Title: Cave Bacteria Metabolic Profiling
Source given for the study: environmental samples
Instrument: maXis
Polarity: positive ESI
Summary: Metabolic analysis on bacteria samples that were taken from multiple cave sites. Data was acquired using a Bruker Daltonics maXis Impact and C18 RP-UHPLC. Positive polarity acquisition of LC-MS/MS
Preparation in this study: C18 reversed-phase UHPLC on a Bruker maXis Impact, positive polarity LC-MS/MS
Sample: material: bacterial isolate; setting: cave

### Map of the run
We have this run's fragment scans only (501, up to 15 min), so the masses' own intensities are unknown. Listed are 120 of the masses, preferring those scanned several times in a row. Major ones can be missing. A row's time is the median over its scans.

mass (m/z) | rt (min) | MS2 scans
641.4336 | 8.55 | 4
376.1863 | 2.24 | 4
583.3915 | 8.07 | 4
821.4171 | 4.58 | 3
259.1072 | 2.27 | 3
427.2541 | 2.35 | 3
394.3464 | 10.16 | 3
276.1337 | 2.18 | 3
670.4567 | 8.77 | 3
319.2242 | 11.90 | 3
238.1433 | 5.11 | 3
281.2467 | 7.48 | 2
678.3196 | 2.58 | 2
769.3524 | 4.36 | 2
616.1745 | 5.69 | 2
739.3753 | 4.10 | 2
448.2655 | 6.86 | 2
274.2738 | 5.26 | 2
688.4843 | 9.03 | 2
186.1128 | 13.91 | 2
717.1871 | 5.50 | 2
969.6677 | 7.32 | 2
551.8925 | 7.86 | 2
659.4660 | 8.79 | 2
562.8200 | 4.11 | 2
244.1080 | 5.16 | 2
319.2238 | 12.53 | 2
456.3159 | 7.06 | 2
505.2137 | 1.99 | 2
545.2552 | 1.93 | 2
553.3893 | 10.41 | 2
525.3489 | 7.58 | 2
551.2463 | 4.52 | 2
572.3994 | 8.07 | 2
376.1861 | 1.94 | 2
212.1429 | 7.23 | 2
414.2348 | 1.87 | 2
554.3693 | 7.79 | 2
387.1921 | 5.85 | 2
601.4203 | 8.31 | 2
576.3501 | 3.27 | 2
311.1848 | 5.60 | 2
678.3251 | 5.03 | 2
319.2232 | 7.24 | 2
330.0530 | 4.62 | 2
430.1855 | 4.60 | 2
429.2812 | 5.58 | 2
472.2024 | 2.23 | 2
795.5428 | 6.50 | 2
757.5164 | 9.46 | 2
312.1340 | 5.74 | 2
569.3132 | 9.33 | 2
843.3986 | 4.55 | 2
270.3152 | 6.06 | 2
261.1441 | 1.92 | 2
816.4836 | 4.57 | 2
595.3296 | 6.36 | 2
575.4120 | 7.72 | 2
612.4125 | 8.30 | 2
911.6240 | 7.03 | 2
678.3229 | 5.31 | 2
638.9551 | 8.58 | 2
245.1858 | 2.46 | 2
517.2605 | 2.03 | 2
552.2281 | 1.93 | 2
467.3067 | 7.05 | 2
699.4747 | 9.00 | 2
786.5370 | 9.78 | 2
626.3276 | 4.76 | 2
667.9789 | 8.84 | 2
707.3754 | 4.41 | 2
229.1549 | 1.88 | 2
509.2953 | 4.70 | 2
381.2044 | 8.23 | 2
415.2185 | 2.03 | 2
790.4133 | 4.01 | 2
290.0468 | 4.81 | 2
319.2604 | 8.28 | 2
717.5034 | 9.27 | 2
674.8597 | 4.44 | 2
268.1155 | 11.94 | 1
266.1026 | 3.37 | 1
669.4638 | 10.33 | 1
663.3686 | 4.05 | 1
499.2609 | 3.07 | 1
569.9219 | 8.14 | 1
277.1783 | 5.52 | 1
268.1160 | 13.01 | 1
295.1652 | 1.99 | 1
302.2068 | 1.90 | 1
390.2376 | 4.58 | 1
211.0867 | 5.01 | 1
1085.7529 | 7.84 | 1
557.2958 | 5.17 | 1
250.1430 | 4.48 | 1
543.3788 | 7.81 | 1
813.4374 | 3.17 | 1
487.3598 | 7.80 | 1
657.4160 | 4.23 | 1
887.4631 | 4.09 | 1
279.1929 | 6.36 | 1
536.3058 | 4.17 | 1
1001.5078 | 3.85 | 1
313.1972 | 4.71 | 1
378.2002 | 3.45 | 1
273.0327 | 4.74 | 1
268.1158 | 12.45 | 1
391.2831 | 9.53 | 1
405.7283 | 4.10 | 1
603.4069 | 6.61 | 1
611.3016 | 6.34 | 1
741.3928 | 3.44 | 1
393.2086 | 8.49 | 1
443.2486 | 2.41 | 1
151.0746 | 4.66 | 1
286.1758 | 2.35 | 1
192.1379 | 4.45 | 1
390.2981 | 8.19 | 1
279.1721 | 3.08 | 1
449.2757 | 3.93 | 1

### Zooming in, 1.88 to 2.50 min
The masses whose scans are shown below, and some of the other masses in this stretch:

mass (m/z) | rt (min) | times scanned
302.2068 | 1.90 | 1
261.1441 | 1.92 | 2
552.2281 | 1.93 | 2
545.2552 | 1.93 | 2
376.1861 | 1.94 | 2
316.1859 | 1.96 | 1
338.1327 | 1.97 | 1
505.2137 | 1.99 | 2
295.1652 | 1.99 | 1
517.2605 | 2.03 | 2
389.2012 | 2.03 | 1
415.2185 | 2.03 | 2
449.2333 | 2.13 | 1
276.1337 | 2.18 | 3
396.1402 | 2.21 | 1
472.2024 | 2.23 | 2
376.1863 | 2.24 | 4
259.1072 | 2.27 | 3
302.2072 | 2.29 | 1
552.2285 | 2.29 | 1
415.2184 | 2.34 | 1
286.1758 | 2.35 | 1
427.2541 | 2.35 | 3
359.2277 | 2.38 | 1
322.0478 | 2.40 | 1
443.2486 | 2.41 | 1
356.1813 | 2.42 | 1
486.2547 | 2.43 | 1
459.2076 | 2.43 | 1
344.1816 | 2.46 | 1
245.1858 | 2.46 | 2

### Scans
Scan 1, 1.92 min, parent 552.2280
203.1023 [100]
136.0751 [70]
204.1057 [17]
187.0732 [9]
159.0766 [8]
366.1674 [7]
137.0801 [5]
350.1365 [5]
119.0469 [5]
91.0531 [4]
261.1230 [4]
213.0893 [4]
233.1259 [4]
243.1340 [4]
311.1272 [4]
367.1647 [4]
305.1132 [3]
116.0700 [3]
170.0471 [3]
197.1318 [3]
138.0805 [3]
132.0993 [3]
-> [M+H]+ of C24H33N5O10; a weak lead is CC(NC(=O)C(N)CC(=O)O)C(=O)NC(Cc1ccc(O)cc1)C(=O)N1CCCC1C(=O)NC(CO)C(=O)O or something close to it. Class: Polypeptides.
Assigned peaks:
91.0531 C7H7+
119.0469 C3H7N2O3+
136.0751 C8H10NO+
159.0766 C6H11N2O3+
187.0732 C7H11N2O4+
203.1023 C8H15N2O4+
261.1230 C14H17N2O3+

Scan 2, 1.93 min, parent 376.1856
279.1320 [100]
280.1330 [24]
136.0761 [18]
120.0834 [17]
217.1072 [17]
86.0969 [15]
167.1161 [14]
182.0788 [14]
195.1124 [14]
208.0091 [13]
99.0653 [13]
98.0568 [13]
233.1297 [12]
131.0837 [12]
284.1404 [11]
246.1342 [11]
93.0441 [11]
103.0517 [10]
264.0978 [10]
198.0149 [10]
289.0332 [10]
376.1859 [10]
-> [M+H]+ of C19H25N3O5; a weak lead is Pro-Tyr-Pro, O=C(NC(Cc1ccc(O)cc1)C(=O)N1CCCC1C(=O)O)C1CCCN1 or something close to it. This scan alone may not settle the call.
Assigned peaks:
86.0969 C5H12N+
93.0441 C5H5N2+
103.0517 C3H7N2O2+
136.0761 C8H10NO+
167.1161 C9H15N2O+
182.0788 C4H12N3O5+
195.1124 C10H15N2O2+
198.0149 C6H4N3O5+
217.1072 C10H17O5+
233.1297 C13H17N2O2+
246.1342 C11H20NO5+
264.0978 C12H14N3O4+
279.1320 C14H19N2O4+
284.1404 C16H18N3O2+
376.1859 precursor

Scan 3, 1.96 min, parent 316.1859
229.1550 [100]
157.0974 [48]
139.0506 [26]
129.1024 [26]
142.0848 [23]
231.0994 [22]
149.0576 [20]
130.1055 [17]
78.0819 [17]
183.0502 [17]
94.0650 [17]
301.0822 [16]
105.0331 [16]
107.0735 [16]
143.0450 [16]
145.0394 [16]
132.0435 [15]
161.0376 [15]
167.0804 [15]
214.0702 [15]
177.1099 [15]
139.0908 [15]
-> Ion C14H26N3O5+, likely [M+H]+ of C14H25N3O5; structure open. This scan alone may not settle the call.
Assigned peaks:
94.0650 C6H8N+
105.0331 C7H5O+
129.1024 C6H13N2O+
132.0435 C8H6NO+
139.0506 C6H7N2O2+
142.0848 C7H12NO2+
143.0450 C5H7N2O3+
145.0394 C8H5N2O+
149.0576 C4H9N2O4+
157.0974 C7H13N2O2+
167.0804 C8H11N2O2+
214.0702 C9H12NO5+
229.1550 C11H21N2O3+
231.0994 C9H15N2O5+

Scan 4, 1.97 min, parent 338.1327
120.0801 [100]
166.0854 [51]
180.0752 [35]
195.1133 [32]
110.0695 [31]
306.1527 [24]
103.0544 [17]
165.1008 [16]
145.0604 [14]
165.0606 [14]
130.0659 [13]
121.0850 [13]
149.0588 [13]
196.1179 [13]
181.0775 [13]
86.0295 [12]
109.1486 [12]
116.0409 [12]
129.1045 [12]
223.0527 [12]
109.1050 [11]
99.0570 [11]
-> Small ions: 99.0570 C4H7N2O+. No confident formula. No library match.

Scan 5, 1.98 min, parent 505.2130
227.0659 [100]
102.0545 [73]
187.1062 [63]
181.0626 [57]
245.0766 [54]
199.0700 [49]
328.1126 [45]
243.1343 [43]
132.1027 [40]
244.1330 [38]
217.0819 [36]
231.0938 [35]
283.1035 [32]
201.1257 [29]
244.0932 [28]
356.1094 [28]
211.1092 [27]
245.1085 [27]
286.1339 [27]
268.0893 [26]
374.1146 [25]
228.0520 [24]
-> Ion C20H33N4O11+, likely [M+H]+ of C20H32N4O11; structure open. This scan alone may not settle the call.
Assigned peaks:
102.0545 C4H8NO2+
132.1027 C6H14NO2+
181.0626 C8H9N2O3+
187.1062 C8H15N2O3+
199.0700 C8H11N2O4+
211.1092 C10H15N2O3+
217.0819 C8H13N2O5+
227.0659 C9H11N2O5+
228.0520 C9H10NO6+
243.1343 C11H19N2O4+
244.0932 C9H14N3O5+
244.1330 C15H18NO2+
245.0766 C9H13N2O6+
268.0893 C18H10N3+
328.1126 C13H18N3O7+

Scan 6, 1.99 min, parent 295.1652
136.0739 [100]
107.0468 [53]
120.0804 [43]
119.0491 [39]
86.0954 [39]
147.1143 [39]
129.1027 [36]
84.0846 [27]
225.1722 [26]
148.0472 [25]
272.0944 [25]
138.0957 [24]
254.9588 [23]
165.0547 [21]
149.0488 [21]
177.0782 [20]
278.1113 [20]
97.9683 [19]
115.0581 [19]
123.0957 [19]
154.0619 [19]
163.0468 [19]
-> [M+H]+ of C15H22N2O4; probably H-Tyr-Leu-OH, CC(C)CC(NC(=O)C(N)Cc1ccc(O)cc1)C(=O)O or a near isomer. Class: Carboxylic acids and derivatives. This scan alone may not settle the call.
Chance of each structure for C15H22N2O4 [M+H]+:
H-Tyr-Leu-OH, CC(C)CC(NC(=O)C(N)Cc1ccc(O)cc1)C(=O)O, p=36%
H-Tyr-Ile-OH, CCC(C)C(NC(=O)C(N)Cc1ccc(O)cc1)C(=O)O, p=8%
not listed, p=56%
Assigned peaks:
86.0954 C5H12N+
107.0468 C2H7N2O3+
119.0491 C8H7O+
120.0804 C8H10N+
129.1027 C6H13N2O+
147.1143 C6H15N2O2+
165.0547 C9H9O3+

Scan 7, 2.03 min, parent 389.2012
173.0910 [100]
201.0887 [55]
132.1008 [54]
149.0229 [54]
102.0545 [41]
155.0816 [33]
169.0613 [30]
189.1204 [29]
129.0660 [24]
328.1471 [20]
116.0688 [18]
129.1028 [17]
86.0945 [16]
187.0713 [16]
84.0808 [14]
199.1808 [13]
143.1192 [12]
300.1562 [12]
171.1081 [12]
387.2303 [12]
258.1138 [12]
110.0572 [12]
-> Small ions: 116.0688 C5H10NO2+, 102.0545 C4H8NO2+, 84.0808 C5H10N+. No confident formula. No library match.

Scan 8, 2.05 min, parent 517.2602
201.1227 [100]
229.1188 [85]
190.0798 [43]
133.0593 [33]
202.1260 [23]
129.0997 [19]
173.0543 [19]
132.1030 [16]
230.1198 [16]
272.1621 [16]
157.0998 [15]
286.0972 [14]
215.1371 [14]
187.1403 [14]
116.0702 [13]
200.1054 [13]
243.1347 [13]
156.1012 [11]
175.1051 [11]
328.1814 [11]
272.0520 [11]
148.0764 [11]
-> Ion C21H37N6O9+, likely [M+H]+ of C21H36N6O9; structure open. This scan alone may not settle the call.
Assigned peaks:
116.0702 C5H10NO2+
132.1030 C6H14NO2+
148.0764 C9H10NO+
156.1012 C8H14NO2+
157.0998 C12H13+
201.1227 C9H17N2O3+
286.0972 C6H16N5O8+
328.1814 C10H26N5O7+

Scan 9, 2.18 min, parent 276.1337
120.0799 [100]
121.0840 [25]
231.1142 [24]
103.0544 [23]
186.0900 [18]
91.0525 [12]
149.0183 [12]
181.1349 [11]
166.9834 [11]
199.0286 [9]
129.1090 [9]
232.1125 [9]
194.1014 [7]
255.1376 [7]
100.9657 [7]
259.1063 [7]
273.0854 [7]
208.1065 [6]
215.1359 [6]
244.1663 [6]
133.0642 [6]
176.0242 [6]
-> Best ion formula, uncertain: C14H18N3O3+. Class: Carboxylic acids and derivatives.
Assigned peaks:
91.0525 C7H7+
103.0544 C8H7+
120.0799 C8H10N+
133.0642 C9H9O+
186.0900 C12H12NO+
208.1065 C10H14N3O2+
231.1142 C13H15N2O2+
259.1063 C14H15N2O3+

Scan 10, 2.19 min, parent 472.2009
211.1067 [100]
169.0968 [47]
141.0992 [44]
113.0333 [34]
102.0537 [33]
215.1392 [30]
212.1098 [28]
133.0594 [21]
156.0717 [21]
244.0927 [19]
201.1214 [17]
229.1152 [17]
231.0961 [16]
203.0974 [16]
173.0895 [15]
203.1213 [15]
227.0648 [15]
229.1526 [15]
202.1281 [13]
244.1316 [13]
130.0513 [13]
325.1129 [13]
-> Small ions: 113.0333 C4H5N2O2+, 102.0537 C4H8NO2+. No confident formula. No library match.

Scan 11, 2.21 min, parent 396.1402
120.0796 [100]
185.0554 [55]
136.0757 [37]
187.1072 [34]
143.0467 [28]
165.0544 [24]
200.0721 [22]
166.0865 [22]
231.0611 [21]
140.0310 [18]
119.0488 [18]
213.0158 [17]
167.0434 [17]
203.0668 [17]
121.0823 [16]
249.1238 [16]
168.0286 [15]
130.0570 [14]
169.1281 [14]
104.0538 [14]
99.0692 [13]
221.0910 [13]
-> No confident formula. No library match.

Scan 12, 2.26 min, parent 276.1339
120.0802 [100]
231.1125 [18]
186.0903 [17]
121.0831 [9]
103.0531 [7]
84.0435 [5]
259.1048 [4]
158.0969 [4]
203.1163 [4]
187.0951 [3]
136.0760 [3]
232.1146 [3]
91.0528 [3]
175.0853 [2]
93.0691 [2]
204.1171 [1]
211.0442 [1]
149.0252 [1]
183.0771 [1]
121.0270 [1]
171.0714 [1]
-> [M+H]+ of C14H17N3O3; a weak lead is Cyclo(S-Phe-S-Gln), NC(=O)CCC1NC(=O)C(Cc2ccccc2)NC1=O or something close to it. Class: Carboxylic acids and derivatives.
Assigned peaks:
84.0435 C4H6NO+
103.0531 C8H7+
120.0802 C8H10N+
186.0903 C12H12NO+
231.1125 C13H15N2O2+

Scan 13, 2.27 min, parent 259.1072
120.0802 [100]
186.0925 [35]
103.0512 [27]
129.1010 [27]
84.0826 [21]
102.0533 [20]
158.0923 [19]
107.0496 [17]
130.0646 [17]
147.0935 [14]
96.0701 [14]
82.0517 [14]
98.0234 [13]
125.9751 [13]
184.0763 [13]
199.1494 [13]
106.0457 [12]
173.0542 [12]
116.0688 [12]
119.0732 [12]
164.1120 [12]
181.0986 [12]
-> Mass differences fit C2H5NO2 to 184.0763, C5H7NO3 to 130.0646. Formula candidates: C14H15N2O3+ 0.78. Top candidate: [M+H]+ of C14H14N2O3. If C14H15N2O3+: fragments: 186.0925 C12H12NO+, 184.0763 C12H10NO+, 147.0935 C9H11N2+, 130.0646 C9H8N+, 120.0802 C8H10N+, 116.0688 C5H10NO2+, 107.0496 C7H7O+, 103.0512 C3H7N2O2+, 102.0533 C4H8NO2+, 98.0234 C4H4NO2+, 84.0826 C5H10N+. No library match.

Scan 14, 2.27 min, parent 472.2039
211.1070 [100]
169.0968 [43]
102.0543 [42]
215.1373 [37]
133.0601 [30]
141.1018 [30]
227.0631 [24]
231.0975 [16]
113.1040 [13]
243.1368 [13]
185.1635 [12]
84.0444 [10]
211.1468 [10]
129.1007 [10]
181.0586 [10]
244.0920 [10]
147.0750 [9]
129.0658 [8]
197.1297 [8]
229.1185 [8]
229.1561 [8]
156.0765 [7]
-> Small ions: 147.0750 C5H11N2O3+, 102.0543 C4H8NO2+. No confident formula. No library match.

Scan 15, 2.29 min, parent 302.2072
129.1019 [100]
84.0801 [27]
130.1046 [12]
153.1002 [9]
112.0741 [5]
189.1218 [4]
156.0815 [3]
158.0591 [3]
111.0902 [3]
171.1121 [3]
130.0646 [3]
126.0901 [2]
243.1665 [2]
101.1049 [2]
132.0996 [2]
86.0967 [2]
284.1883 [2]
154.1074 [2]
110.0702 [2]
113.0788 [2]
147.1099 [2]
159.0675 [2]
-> Ion C14H28N3O4+, likely [M+H]+ of C14H27N3O4; structure open. Class: Carboxylic acids and derivatives.
Chance of each structure for C14H27N3O4 [M+H]+:
CC(=O)NC(CCCCN)C(=O)NC(CC(C)C)C(=O)O (in silico), p=8%
CCC(C)C(NC(=O)C(CCCCN)NC(C)=O)C(=O)O (in silico), p=3%
not listed, p=89%
Assigned peaks:
84.0801 C5H10N+
112.0741 C6H10NO+
129.1019 C6H13N2O+

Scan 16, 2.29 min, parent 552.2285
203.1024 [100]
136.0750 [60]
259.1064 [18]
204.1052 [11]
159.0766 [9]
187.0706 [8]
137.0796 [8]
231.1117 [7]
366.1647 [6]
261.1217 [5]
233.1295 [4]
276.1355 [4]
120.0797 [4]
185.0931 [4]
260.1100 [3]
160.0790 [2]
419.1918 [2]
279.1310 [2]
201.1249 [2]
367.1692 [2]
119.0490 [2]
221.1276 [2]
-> [M+H]+ of C24H33N5O10; a weak lead is CC(NC(=O)C(N)CC(=O)O)C(=O)NC(Cc1ccc(O)cc1)C(=O)N1CCCC1C(=O)NC(CO)C(=O)O or something close to it. Class: Polypeptides.
Assigned peaks:
136.0750 C8H10NO+
159.0766 C6H11N2O3+
187.0706 C7H11N2O4+
203.1024 C8H15N2O4+
233.1295 C13H17N2O2+

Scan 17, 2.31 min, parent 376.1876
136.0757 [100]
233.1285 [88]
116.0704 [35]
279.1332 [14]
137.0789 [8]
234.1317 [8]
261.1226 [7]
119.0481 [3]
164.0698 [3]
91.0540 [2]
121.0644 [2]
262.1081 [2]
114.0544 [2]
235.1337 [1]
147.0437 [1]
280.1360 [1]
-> [M+H]+ of C19H25N3O5; a weak lead is Pro-Tyr-Pro, O=C(NC(Cc1ccc(O)cc1)C(=O)N1CCCC1C(=O)O)C1CCCN1 or something close to it. Class: Polypeptides.
Assigned peaks:
116.0704 C5H10NO2+
136.0757 C8H10NO+
233.1285 C13H17N2O2+
261.1226 C14H17N2O3+
279.1332 C14H19N2O4+

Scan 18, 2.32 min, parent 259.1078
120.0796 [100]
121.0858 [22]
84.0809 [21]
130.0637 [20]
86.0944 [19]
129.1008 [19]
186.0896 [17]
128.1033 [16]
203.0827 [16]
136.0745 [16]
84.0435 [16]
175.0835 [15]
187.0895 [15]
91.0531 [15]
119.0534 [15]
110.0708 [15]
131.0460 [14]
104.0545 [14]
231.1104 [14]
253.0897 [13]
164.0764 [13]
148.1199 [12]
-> Best ion formula, uncertain: C14H15N2O3+. Another ion of the same compound would help confirm this.
Assigned peaks:
84.0435 C4H6NO+
84.0809 C5H10N+
91.0531 C7H7+
120.0796 C8H10N+
130.0637 C9H8N+
131.0460 C4H7N2O3+
136.0745 C8H10NO+
186.0896 C12H12NO+
203.0827 C11H11N2O2+
231.1104 C13H15N2O2+

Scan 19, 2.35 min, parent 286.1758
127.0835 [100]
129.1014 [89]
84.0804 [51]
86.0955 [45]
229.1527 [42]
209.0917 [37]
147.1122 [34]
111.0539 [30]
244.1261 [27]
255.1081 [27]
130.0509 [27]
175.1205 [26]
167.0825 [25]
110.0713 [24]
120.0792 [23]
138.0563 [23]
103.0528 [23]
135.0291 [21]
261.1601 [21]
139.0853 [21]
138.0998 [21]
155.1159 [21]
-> Ion C13H24N3O4+, likely [M+H]+ of C13H23N3O4; structure open. This scan alone may not settle the call.
Chance of each structure for C13H23N3O4 [M+H]+:
CC(C)CC(N)C(=O)NCC(=O)N1CCCC1C(=O)O, p=9%
Gly-Leu-Pro, CC(C)CC(NC(=O)CN)C(=O)N1CCCC1C(=O)O, p=8%
Gly-Ile-Pro, CCC(C)C(NC(=O)CN)C(=O)N1CCCC1C(=O)O, p=7%
Ala-Val-Pro, CC(N)C(=O)NC(C(=O)N1CCCC1C(=O)O)C(C)C, p=6%
Ile-Gly-Pro, CCC(C)C(N)C(=O)NCC(=O)N1CCCC1C(=O)O, p=6%
not listed, p=64%
Assigned peaks:
84.0804 C5H10N+
86.0955 C5H12N+
103.0528 C8H7+
110.0713 C5H8N3+
111.0539 C5H7N2O+
120.0792 C8H10N+
129.1014 C6H13N2O+
130.0509 C5H8NO3+
138.0563 C7H8NO2+
139.0853 C7H11N2O+
147.1122 C6H15N2O2+
167.0825 C8H11N2O2+
209.0917 C10H13N2O3+
229.1527 C11H21N2O3+

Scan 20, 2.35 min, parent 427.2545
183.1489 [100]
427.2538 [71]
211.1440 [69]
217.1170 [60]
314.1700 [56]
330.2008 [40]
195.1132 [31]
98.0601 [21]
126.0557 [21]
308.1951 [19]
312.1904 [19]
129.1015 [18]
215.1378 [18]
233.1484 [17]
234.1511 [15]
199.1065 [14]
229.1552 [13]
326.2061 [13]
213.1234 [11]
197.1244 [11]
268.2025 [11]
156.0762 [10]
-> Best ion formula, uncertain: C20H35N4O6+.
Assigned peaks:
98.0601 C5H8NO+
126.0557 C6H8NO2+
129.1015 C6H13N2O+
156.0762 C6H10N3O2+
183.1489 C10H19N2O+
195.1132 C10H15N2O2+
197.1244 C5H17N4O4+
199.1065 C9H15N2O3+
211.1440 C11H19N2O2+
213.1234 C10H17N2O3+
215.1378 C10H19N2O3+
217.1170 C9H17N2O4+
229.1552 C11H21N2O3+
233.1484 C10H21N2O4+
234.1511 C14H20NO2+
268.2025 C14H26N3O2+
308.1951 C16H26N3O3+
312.1904 C15H26N3O4+
314.1700 C14H24N3O5+
326.2061 C16H28N3O4+
330.2008 C15H28N3O5+
427.2538 precursor

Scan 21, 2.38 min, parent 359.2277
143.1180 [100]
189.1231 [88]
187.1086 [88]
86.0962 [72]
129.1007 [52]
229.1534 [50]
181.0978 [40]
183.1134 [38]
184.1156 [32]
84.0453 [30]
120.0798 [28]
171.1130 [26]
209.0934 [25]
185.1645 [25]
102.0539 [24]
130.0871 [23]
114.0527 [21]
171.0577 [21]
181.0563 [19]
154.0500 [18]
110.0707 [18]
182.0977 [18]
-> Ion C16H31N4O5+, likely [M+H]+ of C16H30N4O5; structure open. This scan alone may not settle the call.
Chance of each structure for C16H30N4O5 [M+H]+:
Ile-Gln-Val, CCC(C)C(N)C(=O)NC(CCC(N)=O)C(=O)NC(C(=O)O)C(C)C, p=15%
Leu-Gln-Val, CC(C)CC(N)C(=O)NC(CCC(N)=O)C(=O)NC(C(=O)O)C(C)C, p=7%
not listed, p=78%
Assigned peaks:
84.0453 C4H6NO+
86.0962 C5H12N+
102.0539 C4H8NO2+
110.0707 C5H8N3+
120.0798 C8H10N+
129.1007 C6H13N2O+
130.0871 C6H12NO2+
143.1180 C7H15N2O+
154.0500 C7H8NO3+
171.1130 C8H15N2O2+
181.0978 C9H13N2O2+
182.0977 C13H12N+
183.1134 C9H15N2O2+
185.1645 C10H21N2O+
187.1086 C8H15N2O3+
189.1231 C8H17N2O3+
229.1534 C11H21N2O3+

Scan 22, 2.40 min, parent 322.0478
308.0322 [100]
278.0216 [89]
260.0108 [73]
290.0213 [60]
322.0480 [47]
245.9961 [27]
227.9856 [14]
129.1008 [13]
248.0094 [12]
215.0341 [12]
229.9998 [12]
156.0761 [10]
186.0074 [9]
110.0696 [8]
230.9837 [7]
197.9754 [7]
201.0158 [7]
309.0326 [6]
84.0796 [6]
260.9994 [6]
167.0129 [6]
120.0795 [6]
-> Mass differences fit CH4O to 290.0213. Small ions: 84.0796 C5H10N+. No confident formula. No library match.

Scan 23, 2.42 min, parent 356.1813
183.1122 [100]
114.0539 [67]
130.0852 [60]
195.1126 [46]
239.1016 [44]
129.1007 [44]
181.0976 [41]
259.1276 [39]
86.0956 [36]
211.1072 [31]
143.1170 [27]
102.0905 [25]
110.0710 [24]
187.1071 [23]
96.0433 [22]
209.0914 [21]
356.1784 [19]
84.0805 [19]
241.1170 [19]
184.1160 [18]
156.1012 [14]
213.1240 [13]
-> Small ions: 86.0956 C5H12N+, 84.0805 C5H10N+. Possible markers: 86.0956 (leucine or isoleucine immonium), 84.0805 (lysine or pipecolate immonium). Formula candidates: C16H26N3O6+ 0.16. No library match.

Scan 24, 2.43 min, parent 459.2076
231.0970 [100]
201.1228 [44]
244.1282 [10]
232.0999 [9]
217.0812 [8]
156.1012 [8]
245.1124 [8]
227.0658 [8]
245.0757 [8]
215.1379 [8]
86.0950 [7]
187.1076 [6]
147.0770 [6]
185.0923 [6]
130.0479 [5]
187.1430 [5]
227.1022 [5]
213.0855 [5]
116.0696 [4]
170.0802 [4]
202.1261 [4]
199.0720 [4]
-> The ion is C19H31N4O9+. This scan alone may not settle the call.
Assigned peaks:
86.0950 C5H12N+
116.0696 C5H10NO2+
147.0770 C5H11N2O3+
156.1012 C8H14NO2+
170.0802 C8H12NO3+
185.0923 C8H13N2O3+
187.1076 C8H15N2O3+
187.1430 C9H19N2O2+
199.0720 C8H11N2O4+
201.1228 C9H17N2O3+
215.1379 C10H19N2O3+
217.0812 C8H13N2O5+
227.0658 C9H11N2O5+
227.1022 C10H15N2O4+
231.0970 C9H15N2O5+
244.1282 C10H18N3O4+
245.1124 C10H17N2O5+

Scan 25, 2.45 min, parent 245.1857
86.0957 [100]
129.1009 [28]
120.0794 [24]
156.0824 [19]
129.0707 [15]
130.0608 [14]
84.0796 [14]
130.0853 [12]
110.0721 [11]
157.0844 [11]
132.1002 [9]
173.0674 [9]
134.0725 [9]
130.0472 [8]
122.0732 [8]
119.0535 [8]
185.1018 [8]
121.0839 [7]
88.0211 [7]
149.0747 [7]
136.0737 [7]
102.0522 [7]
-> Best ion formula, uncertain: C12H25N2O3+. Class: Carboxylic acids and derivatives.
Assigned peaks:
84.0796 C5H10N+
86.0957 C5H12N+
120.0794 C8H10N+
129.0707 C10H9+
129.1009 C6H13N2O+
130.0853 C6H12NO2+
132.1002 C6H14NO2+
157.0844 C8H13O3+

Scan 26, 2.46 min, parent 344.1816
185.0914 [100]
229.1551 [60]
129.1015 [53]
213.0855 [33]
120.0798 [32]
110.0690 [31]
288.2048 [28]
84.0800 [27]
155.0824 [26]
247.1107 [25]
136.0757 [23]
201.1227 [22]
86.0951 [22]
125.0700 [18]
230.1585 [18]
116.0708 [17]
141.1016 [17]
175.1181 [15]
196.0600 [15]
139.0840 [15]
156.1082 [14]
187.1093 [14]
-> Best ion formula, uncertain: C15H26N3O6+.
Chance of each structure for C15H25N3O6 [M+H]+:
Asp-Pro-Ile, CCC(C)C(NC(=O)C1CCCN1C(=O)C(N)CC(=O)O)C(=O)O, p=26%
Asp-Pro-Leu, CC(C)CC(NC(=O)C1CCCN1C(=O)C(N)CC(=O)O)C(=O)O, p=9%
not listed, p=65%
Assigned peaks:
84.0800 C5H10N+
86.0951 C5H12N+
116.0708 C5H10NO2+
120.0798 C8H10N+
125.0700 C6H9N2O+
129.1015 C6H13N2O+
136.0757 C8H10NO+
141.1016 C7H13N2O+
155.0824 C7H11N2O2+
185.0914 C8H13N2O3+
187.1093 C8H15N2O3+
196.0600 C9H10NO4+
201.1227 C9H17N2O3+
213.0855 C9H13N2O4+
229.1551 C11H21N2O3+
247.1107 C13H15N2O3+

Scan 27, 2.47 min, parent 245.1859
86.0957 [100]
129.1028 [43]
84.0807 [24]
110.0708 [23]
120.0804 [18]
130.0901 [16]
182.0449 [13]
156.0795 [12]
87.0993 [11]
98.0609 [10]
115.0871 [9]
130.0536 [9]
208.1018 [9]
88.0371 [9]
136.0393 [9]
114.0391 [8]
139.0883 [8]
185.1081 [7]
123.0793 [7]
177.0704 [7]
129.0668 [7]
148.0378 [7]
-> Ion C12H25N2O3+, likely [M+H]+ of C12H24N2O3; structure open. Class: Carboxylic acids and derivatives.
Assigned peaks:
84.0807 C5H10N+
86.0957 C5H12N+
98.0609 C5H8NO+
115.0871 C5H11N2O+
120.0804 C8H10N+
123.0793 C8H11O+
129.0668 C5H9N2O2+
129.1028 C6H13N2O+

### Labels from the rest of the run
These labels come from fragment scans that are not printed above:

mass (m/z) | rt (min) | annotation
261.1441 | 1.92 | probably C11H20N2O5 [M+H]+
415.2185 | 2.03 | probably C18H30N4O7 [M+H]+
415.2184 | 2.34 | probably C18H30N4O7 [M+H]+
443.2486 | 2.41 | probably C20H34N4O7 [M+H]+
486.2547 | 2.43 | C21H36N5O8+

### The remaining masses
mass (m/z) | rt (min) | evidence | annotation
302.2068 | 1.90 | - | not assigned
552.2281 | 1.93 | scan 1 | tentatively CC(NC(=O)C(N)CC(=O)O)C(=O)NC(Cc1ccc(O)cc1)C(=O)N1CCCC1C(=O)NC(CO)C(=O)O or an isomer, C24H33N5O10 [M+H]+
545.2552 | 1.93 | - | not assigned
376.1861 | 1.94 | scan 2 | tentatively Pro-Tyr-Pro or an isomer, C19H25N3O5 [M+H]+
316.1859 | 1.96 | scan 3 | probably C14H25N3O5 [M+H]+
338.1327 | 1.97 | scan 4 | not assigned
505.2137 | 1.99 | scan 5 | probably C20H32N4O11 [M+H]+
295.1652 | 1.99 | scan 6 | likely H-Tyr-Leu-OH or an isomer, C15H22N2O4 [M+H]+
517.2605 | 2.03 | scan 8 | probably C21H36N6O9 [M+H]+
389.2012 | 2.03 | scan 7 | not assigned
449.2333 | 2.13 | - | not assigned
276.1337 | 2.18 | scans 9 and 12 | tentatively Cyclo(S-Phe-S-Gln) or an isomer, C14H17N3O3 [M+H]+
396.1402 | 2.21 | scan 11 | not assigned
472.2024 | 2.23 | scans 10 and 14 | not assigned
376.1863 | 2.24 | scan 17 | tentatively Pro-Tyr-Pro or an isomer, C19H25N3O5 [M+H]+
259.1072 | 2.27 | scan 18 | tentatively C14H15N2O3+
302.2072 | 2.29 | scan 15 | probably C14H27N3O4 [M+H]+
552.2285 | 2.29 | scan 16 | tentatively CC(NC(=O)C(N)CC(=O)O)C(=O)NC(Cc1ccc(O)cc1)C(=O)N1CCCC1C(=O)NC(CO)C(=O)O or an isomer, C24H33N5O10 [M+H]+
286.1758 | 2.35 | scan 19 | probably C13H23N3O4 [M+H]+
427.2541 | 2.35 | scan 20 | tentatively C20H35N4O6+
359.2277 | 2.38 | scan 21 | probably C16H30N4O5 [M+H]+
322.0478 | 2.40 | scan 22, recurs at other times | not assigned (perhaps background, or a peak's tail)
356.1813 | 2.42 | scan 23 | not assigned
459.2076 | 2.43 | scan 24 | probably C19H31N4O9+
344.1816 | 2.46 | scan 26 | tentatively C15H26N3O6+
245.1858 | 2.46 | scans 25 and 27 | probably C12H24N2O3 [M+H]+